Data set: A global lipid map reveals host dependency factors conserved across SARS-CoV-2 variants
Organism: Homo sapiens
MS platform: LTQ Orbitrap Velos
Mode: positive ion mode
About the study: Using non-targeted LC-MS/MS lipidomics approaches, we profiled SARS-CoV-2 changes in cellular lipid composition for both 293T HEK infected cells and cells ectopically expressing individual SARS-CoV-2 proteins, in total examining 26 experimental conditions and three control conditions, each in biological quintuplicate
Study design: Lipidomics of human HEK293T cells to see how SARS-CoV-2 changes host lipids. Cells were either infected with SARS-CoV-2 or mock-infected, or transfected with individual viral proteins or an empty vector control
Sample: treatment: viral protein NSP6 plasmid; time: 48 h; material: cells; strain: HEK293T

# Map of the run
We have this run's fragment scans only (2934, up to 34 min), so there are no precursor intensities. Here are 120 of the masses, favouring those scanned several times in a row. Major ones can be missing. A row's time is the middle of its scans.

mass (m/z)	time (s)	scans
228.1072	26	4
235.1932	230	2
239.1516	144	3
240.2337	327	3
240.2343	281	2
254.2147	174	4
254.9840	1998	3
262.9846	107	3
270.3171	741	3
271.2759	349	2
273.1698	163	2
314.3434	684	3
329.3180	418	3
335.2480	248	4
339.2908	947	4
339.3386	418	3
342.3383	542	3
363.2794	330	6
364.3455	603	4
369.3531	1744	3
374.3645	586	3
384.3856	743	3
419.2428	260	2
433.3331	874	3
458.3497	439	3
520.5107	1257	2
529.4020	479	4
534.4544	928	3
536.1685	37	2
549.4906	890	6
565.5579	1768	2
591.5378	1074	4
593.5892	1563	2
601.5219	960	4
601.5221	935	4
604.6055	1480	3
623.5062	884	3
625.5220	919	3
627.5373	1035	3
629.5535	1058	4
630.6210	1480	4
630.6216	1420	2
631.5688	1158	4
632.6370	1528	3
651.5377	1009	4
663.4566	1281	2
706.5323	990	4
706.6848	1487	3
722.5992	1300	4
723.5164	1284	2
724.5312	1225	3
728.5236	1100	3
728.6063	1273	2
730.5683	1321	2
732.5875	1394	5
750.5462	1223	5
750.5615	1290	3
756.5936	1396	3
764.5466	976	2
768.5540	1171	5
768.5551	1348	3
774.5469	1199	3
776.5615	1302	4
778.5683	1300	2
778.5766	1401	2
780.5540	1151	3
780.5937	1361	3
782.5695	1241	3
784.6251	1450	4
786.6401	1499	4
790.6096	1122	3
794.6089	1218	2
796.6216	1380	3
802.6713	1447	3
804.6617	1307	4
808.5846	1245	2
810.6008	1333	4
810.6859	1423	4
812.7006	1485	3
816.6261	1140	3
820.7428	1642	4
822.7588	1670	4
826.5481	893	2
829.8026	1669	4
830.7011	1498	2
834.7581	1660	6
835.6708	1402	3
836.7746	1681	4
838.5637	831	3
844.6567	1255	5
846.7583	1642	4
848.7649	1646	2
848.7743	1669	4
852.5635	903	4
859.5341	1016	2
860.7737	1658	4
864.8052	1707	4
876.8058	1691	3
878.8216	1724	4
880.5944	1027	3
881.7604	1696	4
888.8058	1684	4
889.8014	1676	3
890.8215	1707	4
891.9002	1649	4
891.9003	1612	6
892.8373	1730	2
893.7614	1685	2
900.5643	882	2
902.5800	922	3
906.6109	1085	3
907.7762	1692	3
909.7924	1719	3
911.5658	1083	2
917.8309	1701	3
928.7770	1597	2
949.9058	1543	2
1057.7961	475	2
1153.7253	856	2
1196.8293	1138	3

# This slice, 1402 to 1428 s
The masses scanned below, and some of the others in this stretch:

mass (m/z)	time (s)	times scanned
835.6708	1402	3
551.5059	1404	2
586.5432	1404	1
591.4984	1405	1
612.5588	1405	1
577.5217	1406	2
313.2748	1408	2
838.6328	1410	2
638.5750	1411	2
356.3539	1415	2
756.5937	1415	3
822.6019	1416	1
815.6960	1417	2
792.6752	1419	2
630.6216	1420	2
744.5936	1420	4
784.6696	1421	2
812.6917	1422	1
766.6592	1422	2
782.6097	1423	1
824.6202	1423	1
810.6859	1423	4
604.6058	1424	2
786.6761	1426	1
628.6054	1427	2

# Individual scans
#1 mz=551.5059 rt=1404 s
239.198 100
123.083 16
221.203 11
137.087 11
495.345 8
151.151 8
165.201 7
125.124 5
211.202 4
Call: Composition C35H67O4+; not identified further. This scan alone may not settle the call. Much of the strong signal is not assigned to this ion.

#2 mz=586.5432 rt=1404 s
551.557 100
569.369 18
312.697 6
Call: Composition C35H72NO5+; not identified further. This scan alone may not settle the call. Much of the strong signal is not assigned to this ion.

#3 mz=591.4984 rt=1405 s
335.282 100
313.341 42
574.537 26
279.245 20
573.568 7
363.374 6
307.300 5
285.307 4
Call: Tentative composition C35H68NaO5+. This ion alone may not settle the call. Confidence 0.72.
Peak assignments: 307.300 = C21H39O+; 335.282 = C18H39O5+

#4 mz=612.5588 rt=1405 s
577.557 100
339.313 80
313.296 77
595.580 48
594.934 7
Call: Composition C37H74NO5+; not identified further. This scan alone may not settle the call.

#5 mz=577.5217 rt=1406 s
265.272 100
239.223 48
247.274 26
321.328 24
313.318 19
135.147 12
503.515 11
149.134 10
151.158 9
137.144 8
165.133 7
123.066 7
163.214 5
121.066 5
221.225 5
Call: Tentative composition C37H69O4+. Much of the strong signal is not assigned to this ion.

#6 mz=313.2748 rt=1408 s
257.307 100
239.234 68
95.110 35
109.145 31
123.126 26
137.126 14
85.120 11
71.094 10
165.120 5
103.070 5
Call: Tentative composition C19H37O3+. This scan alone may not settle the call. Much of the strong signal is not assigned to this ion.

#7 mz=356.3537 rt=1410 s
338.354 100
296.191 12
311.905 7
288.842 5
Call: Composition C22H46NO2+; not identified further. Much of the strong signal is not assigned to this ion.

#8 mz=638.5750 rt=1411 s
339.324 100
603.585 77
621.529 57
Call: Composition C39H76NO5+; not identified further. This scan alone may not settle the call.

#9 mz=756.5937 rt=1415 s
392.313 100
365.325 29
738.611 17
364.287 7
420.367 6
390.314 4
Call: Tentative composition C43H83NO7P+.

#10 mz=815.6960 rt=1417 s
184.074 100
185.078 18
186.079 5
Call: Tentatively the lipid SM 42:2;O2 (C47H93N2O6P, [M+H]+). The selected precursor is its M+2 isotope peak. Confidence 0.58.

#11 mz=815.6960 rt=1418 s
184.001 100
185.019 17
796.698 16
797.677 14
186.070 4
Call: Tentatively the lipid SM 42:2;O2 (C47H93N2O6P, [M+H]+). The selected precursor is its M+2 isotope peak. Confidence 0.51.

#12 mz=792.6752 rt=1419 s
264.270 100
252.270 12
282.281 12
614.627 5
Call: Likely the lipid HexCer 42:2;O2 (C48H91NO8, [M+H-H2O]+). Confidence 0.82.
Peak assignments: 252.270 = C17H34N+; 264.270 = C18H34N+; 282.281 = C18H36NO+; 614.627 = C42H80NO+

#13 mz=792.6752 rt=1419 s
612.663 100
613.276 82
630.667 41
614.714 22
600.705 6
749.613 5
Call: Composition C48H90NO7+; not identified further. This scan alone may not settle the call.

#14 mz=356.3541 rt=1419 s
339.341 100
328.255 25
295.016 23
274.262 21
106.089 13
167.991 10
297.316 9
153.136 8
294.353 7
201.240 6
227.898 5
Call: Tentative composition C22H46NO2+. Much of the strong signal is not assigned to this ion.

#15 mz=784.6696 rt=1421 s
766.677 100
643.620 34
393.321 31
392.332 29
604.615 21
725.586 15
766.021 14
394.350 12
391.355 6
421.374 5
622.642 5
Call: Tentative composition C46H90NO8+.

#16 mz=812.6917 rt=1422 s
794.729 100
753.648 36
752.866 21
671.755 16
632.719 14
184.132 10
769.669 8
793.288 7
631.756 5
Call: Tentative composition C48H92NO8+. The selected precursor is its M+2 isotope peak.

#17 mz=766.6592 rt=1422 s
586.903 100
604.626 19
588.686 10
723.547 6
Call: Composition C46H88NO7+; not identified further. This scan alone may not settle the call. Much of the strong signal is not assigned to this ion.

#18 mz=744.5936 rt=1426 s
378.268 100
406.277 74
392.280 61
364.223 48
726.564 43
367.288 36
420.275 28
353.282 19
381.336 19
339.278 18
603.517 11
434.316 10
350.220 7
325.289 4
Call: Tentative composition C42H83NO7P+. This scan alone may not settle the call.

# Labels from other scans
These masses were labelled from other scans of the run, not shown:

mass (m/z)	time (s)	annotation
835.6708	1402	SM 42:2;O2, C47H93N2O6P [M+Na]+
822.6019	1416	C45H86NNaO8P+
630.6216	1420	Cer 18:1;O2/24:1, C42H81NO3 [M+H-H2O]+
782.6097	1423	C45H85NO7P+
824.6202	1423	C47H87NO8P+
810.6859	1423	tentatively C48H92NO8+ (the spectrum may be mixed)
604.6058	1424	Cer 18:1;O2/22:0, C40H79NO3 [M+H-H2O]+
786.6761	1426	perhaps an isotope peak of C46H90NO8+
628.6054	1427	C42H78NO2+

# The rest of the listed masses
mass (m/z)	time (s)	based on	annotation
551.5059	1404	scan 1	probably C35H67O4+ (the spectrum may be mixed)
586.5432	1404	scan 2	probably C35H72NO5+ (the spectrum may be mixed)
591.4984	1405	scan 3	tentatively C35H68NaO5+
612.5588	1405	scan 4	probably C37H74NO5+
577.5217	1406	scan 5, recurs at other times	tentatively C37H69O4+ (the spectrum may be mixed) (perhaps background, or a peak's tail)
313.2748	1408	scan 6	tentatively C19H37O3+ (the spectrum may be mixed)
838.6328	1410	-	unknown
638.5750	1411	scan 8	probably C39H76NO5+
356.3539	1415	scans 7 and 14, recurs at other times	probably C22H46NO2+ (the spectrum may be mixed) (perhaps background, or a peak's tail)
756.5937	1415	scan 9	tentatively C43H83NO7P+
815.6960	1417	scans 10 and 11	perhaps an isotope peak of C47H94N2O6P+
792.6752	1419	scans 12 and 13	likely HexCer 42:2;O2, C48H91NO8 [M+H-H2O]+
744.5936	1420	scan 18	tentatively C42H83NO7P+
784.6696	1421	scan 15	tentatively C46H90NO8+
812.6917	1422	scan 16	perhaps an isotope peak of C48H92NO8+
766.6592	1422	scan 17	probably C46H88NO7+ (the spectrum may be mixed)